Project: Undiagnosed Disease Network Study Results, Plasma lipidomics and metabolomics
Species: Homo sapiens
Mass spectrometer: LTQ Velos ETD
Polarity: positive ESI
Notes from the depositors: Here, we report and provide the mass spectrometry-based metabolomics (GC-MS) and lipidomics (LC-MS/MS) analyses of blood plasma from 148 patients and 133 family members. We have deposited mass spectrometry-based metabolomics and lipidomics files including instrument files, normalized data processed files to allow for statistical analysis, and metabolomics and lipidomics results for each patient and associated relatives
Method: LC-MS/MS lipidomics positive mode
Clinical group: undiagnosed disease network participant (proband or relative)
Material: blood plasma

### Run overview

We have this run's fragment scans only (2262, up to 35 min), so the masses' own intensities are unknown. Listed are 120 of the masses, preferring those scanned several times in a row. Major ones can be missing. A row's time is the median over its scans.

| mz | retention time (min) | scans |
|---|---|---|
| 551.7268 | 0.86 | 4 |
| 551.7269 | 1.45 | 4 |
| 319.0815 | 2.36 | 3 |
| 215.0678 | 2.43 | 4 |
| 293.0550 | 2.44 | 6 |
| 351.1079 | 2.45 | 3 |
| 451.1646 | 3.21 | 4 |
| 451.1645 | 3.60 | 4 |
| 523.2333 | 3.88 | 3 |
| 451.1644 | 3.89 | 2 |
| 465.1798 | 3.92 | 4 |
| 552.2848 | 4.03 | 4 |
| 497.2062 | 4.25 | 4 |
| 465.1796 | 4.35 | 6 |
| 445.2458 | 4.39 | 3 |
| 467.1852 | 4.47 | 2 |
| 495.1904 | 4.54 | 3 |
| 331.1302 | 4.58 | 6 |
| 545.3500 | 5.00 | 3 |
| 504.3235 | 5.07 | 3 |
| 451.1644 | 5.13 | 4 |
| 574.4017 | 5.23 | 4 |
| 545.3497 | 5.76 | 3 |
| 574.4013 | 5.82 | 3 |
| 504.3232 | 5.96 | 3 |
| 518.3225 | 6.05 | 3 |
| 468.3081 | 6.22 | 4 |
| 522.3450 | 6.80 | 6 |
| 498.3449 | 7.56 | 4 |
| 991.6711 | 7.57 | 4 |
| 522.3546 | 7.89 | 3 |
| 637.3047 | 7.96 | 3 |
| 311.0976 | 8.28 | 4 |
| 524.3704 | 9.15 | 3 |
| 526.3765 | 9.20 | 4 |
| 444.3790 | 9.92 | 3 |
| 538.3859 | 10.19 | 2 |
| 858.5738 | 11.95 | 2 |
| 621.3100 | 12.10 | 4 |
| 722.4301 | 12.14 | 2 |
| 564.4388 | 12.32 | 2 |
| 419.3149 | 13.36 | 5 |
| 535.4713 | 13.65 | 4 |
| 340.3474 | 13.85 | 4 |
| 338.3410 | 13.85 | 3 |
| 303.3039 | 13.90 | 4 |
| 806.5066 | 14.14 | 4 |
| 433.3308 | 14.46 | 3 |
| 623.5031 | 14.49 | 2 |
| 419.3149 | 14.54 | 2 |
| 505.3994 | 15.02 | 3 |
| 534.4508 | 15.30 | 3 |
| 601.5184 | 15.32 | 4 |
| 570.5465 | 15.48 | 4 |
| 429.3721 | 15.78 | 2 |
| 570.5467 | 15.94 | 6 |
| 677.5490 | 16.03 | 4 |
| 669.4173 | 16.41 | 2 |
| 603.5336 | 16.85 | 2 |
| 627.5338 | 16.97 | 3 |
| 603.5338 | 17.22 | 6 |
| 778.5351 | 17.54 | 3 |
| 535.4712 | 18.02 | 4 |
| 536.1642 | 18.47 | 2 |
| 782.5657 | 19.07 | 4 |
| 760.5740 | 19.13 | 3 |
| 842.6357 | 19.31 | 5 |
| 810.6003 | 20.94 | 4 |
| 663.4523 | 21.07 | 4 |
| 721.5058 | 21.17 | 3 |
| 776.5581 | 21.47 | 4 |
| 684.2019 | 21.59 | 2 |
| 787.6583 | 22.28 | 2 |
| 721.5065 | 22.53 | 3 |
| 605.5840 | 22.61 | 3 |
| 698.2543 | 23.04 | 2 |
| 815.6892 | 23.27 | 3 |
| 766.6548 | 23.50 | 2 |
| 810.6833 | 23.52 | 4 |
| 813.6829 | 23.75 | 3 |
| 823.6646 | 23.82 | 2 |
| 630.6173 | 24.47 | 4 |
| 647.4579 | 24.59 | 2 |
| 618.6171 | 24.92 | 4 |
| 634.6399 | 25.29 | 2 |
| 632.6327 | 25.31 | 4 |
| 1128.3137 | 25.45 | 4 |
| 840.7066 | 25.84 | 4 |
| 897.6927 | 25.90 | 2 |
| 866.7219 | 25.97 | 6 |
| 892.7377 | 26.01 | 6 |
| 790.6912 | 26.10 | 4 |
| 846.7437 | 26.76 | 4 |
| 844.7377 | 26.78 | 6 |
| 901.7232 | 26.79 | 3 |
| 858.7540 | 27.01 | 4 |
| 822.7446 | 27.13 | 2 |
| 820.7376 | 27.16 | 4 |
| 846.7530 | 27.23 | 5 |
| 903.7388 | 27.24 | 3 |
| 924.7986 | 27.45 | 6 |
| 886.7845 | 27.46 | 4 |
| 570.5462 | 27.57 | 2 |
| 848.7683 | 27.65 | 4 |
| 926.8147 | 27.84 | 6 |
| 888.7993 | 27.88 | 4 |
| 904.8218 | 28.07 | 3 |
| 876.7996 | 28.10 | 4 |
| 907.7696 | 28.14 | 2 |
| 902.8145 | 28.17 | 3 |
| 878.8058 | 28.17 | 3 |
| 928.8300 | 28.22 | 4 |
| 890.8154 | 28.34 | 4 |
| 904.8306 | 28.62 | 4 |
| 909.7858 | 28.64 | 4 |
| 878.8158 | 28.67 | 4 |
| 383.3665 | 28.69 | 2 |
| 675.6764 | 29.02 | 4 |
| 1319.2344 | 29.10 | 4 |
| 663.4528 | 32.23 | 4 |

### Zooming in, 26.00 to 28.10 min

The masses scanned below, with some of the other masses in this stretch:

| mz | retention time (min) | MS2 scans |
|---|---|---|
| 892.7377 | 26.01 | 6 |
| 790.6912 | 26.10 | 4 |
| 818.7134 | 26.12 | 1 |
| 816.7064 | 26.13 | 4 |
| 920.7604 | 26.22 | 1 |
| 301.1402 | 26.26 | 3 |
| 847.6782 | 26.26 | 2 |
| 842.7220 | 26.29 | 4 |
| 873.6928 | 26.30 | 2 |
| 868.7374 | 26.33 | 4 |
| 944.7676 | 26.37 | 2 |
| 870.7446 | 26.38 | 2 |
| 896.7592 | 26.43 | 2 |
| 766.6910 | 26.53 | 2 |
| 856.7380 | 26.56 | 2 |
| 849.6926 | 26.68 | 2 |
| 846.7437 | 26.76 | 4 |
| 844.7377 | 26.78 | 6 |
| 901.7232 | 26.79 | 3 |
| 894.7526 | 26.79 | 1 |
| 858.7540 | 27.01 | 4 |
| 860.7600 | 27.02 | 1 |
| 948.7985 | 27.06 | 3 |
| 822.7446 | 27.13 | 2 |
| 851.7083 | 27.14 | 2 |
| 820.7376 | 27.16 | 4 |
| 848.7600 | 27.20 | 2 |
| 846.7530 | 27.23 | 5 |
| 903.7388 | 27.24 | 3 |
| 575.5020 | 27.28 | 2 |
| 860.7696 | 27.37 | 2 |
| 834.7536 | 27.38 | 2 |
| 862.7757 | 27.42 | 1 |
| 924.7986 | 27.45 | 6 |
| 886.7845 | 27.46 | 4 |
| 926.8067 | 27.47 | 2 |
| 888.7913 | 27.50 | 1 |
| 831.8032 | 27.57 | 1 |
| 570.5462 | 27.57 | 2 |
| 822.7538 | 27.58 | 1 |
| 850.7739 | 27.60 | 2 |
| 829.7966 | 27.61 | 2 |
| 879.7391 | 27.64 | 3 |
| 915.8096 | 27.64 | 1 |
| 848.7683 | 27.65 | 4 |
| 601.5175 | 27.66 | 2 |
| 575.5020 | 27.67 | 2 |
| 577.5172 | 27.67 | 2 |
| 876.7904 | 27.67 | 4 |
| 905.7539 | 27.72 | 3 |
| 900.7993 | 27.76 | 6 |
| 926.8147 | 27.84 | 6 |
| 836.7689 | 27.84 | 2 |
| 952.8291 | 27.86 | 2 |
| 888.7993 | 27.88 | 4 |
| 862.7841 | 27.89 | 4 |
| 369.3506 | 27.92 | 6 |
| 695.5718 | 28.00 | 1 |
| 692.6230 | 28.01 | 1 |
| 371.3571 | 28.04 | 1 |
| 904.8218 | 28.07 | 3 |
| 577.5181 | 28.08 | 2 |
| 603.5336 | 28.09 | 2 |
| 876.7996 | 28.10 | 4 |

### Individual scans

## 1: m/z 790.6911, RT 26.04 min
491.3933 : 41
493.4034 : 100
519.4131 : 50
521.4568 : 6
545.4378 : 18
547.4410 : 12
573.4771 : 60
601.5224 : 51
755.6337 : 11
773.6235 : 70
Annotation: Ion formula C49H92NO6+; adduct and structure open. Much of the strong signal is not assigned to this ion.

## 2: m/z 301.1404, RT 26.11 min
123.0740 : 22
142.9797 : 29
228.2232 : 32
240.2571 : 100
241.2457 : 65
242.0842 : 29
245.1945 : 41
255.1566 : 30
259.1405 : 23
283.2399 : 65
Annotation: Best ion formula, uncertain: C16H22NaO4+. A better scan would help confirm this.

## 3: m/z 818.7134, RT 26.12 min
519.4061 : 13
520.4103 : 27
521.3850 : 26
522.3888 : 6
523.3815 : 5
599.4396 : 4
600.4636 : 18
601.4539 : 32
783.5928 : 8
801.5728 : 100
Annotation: Best ion formula, uncertain: C51H94NO6+. What was isolated is the M+2 isotope of that ion.

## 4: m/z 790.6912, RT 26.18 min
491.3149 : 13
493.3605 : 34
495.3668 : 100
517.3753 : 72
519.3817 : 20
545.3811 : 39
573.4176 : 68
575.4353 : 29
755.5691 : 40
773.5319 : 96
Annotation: Likely formula C49H88O6 ([M+NH4]+, ion C49H92NO6+). Much of the strong signal is not assigned to this ion.

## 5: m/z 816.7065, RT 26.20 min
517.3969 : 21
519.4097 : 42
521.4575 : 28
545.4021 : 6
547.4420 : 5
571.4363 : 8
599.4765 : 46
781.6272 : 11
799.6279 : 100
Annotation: Best ion formula, uncertain: C51H94NO6+. Much of the strong signal is not assigned to this ion.

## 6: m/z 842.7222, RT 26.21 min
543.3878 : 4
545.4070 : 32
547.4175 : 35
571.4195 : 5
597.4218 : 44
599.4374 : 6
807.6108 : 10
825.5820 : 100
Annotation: Ion formula C53H96NO6+; adduct and structure open. A better scan would help confirm this. Much of the strong signal is not assigned to this ion.

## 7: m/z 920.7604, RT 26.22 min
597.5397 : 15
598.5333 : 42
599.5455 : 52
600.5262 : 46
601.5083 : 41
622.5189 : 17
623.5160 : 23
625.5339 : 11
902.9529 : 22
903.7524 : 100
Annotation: Best ion formula, uncertain: C59H100NO6+. What was isolated is the M+2 isotope of that ion.

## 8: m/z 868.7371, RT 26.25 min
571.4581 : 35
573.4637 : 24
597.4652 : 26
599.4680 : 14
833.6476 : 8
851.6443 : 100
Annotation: Best ion formula, uncertain: C55H98NO6+. Much of the strong signal is not assigned to this ion.

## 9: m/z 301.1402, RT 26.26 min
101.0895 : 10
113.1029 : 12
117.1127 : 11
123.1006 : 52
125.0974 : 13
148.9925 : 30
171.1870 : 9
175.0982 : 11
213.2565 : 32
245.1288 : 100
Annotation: Best ion formula, uncertain: C16H22NaO4+. A better scan would help confirm this.

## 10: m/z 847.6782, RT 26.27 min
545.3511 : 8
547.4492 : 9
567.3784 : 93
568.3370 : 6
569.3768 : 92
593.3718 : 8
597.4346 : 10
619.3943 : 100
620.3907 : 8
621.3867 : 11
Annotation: Ion formula C53H92NaO6+; adduct and structure open. A better scan would help confirm this.

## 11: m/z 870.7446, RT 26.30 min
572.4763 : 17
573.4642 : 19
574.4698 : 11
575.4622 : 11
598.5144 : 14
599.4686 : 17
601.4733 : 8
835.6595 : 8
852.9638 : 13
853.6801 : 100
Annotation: Best ion formula, uncertain: C55H98NO6+. What was isolated is the M+2 isotope of that ion.

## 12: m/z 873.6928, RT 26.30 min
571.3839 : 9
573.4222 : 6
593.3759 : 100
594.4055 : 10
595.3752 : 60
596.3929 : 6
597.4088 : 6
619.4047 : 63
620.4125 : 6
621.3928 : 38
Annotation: Ion formula C55H94NaO6+; adduct and structure open. A better scan would help confirm this.

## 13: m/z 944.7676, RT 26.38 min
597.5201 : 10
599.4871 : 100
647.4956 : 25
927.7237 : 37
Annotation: Best ion formula, uncertain: C61H102NO6+. A better scan would help confirm this.

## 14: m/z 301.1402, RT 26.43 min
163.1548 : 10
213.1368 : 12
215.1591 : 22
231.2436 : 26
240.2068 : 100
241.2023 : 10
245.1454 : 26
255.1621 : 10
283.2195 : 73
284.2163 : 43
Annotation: Best ion formula, uncertain: C16H22NaO4+. A better scan would help confirm this.

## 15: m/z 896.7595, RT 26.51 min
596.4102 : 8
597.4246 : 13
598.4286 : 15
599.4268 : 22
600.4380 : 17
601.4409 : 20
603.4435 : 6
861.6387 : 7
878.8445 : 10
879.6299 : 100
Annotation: Ion formula C57H100NO6+; adduct and structure open. What was isolated is the M+2 isotope of that ion.

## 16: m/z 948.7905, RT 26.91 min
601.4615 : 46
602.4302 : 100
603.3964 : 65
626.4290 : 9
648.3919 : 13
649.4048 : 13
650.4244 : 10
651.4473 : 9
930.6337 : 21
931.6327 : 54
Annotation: Best ion formula, uncertain: C61H104NO6+. What was isolated is the M+2 isotope of that ion.

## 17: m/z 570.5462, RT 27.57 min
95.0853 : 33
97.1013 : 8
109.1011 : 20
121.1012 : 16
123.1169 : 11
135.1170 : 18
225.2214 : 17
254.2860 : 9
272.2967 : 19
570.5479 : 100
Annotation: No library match. Formula: undetermined. Small ions: 135.1170 C10H15+, 123.1169 C9H15+, 121.1012 C9H13+, 109.1011 C8H13+, 97.1013 C7H13+, 95.0853 C7H11+.

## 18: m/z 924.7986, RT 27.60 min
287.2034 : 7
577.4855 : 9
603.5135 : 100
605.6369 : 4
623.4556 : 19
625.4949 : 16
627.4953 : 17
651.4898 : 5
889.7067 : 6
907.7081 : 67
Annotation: Best ion formula, uncertain: C59H106NO6+. Much of the strong signal is not assigned to this ion.

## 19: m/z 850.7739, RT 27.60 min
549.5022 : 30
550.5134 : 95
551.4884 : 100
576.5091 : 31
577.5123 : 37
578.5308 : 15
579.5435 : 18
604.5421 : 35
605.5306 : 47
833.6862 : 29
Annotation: Best ion formula, uncertain: C53H102NO6+. What was isolated is the M+2 isotope of that ion.

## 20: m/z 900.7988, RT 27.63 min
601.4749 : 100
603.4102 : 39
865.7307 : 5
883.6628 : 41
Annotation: Ion formula C57H106NO6+; adduct and structure open. A better scan would help confirm this.

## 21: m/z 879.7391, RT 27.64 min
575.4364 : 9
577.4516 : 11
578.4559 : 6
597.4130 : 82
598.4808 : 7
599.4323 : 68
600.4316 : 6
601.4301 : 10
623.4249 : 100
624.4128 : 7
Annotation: Ion formula C55H100NaO6+; adduct and structure open. A better scan would help confirm this.

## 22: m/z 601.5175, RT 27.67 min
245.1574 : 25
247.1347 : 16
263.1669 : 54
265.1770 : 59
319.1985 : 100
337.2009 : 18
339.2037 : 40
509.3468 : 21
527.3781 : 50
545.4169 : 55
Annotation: Best ion formula, uncertain: C39H69O4+. A better scan would help confirm this. Much of the strong signal is not assigned to this ion.

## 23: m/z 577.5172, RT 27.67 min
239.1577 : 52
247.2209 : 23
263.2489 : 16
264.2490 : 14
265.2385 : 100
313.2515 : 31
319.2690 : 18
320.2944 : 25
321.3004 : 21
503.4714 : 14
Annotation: Ion formula C37H69O4+; adduct and structure open. A better scan would help confirm this.

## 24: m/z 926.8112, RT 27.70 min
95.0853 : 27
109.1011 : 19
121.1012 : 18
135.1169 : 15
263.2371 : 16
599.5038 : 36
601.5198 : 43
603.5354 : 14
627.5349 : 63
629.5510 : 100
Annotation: Best ion formula, uncertain: C59H108NO6+.
Assigned peaks:
m/z 629.5510 C41H73O4+
m/z 627.5349 C41H71O4+
m/z 603.5354 C39H71O4+
m/z 601.5198 C39H69O4+
m/z 599.5038 C39H67O4+
m/z 263.2371 C18H31O+
m/z 135.1169 C10H15+
m/z 121.1012 C9H13+
m/z 109.1011 C8H13+
m/z 95.0853 C7H11+

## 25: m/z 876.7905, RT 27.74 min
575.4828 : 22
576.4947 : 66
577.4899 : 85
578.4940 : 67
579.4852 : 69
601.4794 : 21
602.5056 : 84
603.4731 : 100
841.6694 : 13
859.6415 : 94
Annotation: Best ion formula, uncertain: C55H104NO6+. What was isolated is the M+2 isotope of that ion.

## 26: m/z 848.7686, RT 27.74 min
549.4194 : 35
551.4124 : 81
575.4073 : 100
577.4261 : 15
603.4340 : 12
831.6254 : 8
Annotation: Best ion formula, uncertain: C53H102NO6+. A better scan would help confirm this. Much of the strong signal is not assigned to this ion.

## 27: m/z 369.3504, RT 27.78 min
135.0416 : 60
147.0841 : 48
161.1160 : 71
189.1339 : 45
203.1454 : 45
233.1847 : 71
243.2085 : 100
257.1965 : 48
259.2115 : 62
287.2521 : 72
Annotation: Best ion formula, uncertain: C27H45+. A better scan would help confirm this. Much of the strong signal is not assigned to this ion.

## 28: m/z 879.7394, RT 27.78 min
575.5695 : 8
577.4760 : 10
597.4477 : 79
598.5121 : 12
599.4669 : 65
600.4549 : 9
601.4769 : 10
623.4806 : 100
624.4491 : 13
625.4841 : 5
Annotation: Ion formula C55H100NaO6+; adduct and structure open. A better scan would help confirm this.
Assigned peaks:
m/z 599.4669 C38H63O5+
m/z 597.4477 C36H62NaO5+

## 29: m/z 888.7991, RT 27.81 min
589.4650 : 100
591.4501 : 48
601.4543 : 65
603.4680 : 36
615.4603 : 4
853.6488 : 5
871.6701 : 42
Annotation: Ion formula C56H106NO6+; adduct and structure open. A better scan would help confirm this.

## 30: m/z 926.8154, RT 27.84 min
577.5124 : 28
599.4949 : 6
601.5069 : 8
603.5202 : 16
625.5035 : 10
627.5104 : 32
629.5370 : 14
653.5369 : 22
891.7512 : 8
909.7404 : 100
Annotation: Best ion formula, uncertain: C59H108NO6+. Much of the strong signal is not assigned to this ion.

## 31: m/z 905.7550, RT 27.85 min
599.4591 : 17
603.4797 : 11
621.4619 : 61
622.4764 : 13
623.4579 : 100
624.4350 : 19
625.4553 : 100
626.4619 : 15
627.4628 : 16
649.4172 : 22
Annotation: Best ion formula, uncertain: C59H101O6+. A better scan would help confirm this. Much of the strong signal is not assigned to this ion.

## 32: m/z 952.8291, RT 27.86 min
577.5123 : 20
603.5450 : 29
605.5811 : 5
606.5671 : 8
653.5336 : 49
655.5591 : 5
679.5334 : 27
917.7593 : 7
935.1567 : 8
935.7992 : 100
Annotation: Best ion formula, uncertain: C61H110NO6+. A better scan would help confirm this.

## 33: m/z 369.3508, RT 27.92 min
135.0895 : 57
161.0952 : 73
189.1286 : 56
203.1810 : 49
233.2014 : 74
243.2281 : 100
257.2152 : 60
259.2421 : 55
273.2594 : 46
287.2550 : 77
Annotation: Best ion formula, uncertain: C27H45+. A better scan would help confirm this. Much of the strong signal is not assigned to this ion.

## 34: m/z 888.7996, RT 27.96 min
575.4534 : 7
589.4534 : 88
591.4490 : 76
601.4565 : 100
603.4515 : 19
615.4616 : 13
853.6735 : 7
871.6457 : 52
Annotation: Ion formula C56H106NO6+; adduct and structure open. A better scan would help confirm this. Much of the strong signal is not assigned to this ion.

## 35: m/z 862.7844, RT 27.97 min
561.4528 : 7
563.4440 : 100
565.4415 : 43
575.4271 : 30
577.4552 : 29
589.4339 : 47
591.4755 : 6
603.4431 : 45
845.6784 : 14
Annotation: Ion formula C54H104NO6+; adduct and structure open. A better scan would help confirm this. Much of the strong signal is not assigned to this ion.

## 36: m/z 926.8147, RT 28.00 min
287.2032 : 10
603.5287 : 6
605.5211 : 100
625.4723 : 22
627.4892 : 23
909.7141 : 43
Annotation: Ion formula C59H108NO6+; adduct and structure open. A better scan would help confirm this. Much of the strong signal is not assigned to this ion.

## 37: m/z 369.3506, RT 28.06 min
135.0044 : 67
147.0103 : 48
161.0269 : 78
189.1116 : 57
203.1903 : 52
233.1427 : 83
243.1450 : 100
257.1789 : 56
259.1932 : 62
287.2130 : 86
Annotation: Ion formula C27H45+; adduct and structure open. A better scan would help confirm this. Much of the strong signal is not assigned to this ion.

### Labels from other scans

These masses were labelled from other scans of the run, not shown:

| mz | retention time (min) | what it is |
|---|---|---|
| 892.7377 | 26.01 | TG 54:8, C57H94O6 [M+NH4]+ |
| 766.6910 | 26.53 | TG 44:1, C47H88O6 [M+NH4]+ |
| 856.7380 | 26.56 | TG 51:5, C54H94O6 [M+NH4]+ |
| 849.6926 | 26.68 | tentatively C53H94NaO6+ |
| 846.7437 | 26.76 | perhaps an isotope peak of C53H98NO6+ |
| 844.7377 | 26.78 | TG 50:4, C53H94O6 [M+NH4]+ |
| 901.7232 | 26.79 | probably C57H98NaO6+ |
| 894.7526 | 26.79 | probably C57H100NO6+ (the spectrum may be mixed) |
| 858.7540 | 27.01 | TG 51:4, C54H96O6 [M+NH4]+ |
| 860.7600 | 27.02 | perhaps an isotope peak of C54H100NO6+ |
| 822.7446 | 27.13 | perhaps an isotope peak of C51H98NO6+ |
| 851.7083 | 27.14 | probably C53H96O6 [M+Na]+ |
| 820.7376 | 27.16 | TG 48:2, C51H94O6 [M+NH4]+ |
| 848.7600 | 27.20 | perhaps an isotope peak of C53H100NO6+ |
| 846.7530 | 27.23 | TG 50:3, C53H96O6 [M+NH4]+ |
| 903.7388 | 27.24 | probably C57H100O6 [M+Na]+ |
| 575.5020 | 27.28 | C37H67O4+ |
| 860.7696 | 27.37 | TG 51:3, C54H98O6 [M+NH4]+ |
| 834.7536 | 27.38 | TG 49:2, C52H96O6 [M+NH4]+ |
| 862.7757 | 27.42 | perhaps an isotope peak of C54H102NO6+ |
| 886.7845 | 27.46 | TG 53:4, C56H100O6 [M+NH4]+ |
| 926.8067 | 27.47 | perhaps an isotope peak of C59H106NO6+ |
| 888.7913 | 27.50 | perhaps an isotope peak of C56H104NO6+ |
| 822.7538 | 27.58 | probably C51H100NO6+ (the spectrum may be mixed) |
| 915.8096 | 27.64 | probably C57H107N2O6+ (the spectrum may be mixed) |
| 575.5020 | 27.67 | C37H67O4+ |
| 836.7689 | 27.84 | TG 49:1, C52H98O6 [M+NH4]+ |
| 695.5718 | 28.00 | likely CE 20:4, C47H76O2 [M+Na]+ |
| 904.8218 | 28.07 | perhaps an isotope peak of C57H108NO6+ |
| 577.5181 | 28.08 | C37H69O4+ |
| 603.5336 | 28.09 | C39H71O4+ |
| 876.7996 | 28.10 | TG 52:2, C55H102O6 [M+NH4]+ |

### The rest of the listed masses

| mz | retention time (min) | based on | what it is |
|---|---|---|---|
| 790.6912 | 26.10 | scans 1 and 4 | probably C49H88O6 [M+NH4]+ (the spectrum may be mixed) |
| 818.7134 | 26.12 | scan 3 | perhaps an isotope peak of C51H94NO6+ |
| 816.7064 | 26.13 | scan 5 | tentatively C51H94NO6+ (the spectrum may be mixed) |
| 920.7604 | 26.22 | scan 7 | perhaps an isotope peak of C59H100NO6+ |
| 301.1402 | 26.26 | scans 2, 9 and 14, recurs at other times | tentatively C16H22NaO4+ (perhaps background, or a peak's tail) |
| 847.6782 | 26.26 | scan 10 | probably C53H92NaO6+ |
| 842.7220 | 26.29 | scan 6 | probably C53H96NO6+ (the spectrum may be mixed) |
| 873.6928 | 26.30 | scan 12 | probably C55H94NaO6+ |
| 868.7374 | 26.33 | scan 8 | tentatively C55H98NO6+ (the spectrum may be mixed) |
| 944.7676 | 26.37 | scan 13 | tentatively C61H102NO6+ |
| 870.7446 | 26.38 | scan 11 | perhaps an isotope peak of C55H98NO6+ |
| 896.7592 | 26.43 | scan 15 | perhaps an isotope peak of C57H100NO6+ |
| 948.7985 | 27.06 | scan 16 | perhaps an isotope peak of C61H104NO6+ |
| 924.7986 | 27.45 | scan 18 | tentatively C59H106NO6+ (the spectrum may be mixed) |
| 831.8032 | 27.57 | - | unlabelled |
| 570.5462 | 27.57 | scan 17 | unlabelled |
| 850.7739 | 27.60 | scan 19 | perhaps an isotope peak of C53H102NO6+ |
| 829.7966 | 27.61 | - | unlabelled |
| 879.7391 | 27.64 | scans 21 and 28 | probably C55H100NaO6+ |
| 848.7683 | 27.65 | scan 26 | tentatively C53H102NO6+ (the spectrum may be mixed) |
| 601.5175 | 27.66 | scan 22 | tentatively C39H69O4+ (the spectrum may be mixed) |
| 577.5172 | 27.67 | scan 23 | probably C37H69O4+ |
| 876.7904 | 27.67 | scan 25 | perhaps an isotope peak of C55H104NO6+ |
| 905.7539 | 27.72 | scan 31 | tentatively C59H101O6+ (the spectrum may be mixed) |
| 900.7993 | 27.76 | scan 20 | probably C57H106NO6+ |
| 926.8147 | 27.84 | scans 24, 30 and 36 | tentatively C59H108NO6+ |
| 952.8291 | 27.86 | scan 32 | tentatively C61H110NO6+ |
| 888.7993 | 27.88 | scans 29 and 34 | probably C56H106NO6+ |
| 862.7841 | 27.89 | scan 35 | probably C54H104NO6+ (the spectrum may be mixed) |
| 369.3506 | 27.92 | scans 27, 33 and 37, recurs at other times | tentatively C27H45+ (the spectrum may be mixed) (perhaps background, or a peak's tail) |
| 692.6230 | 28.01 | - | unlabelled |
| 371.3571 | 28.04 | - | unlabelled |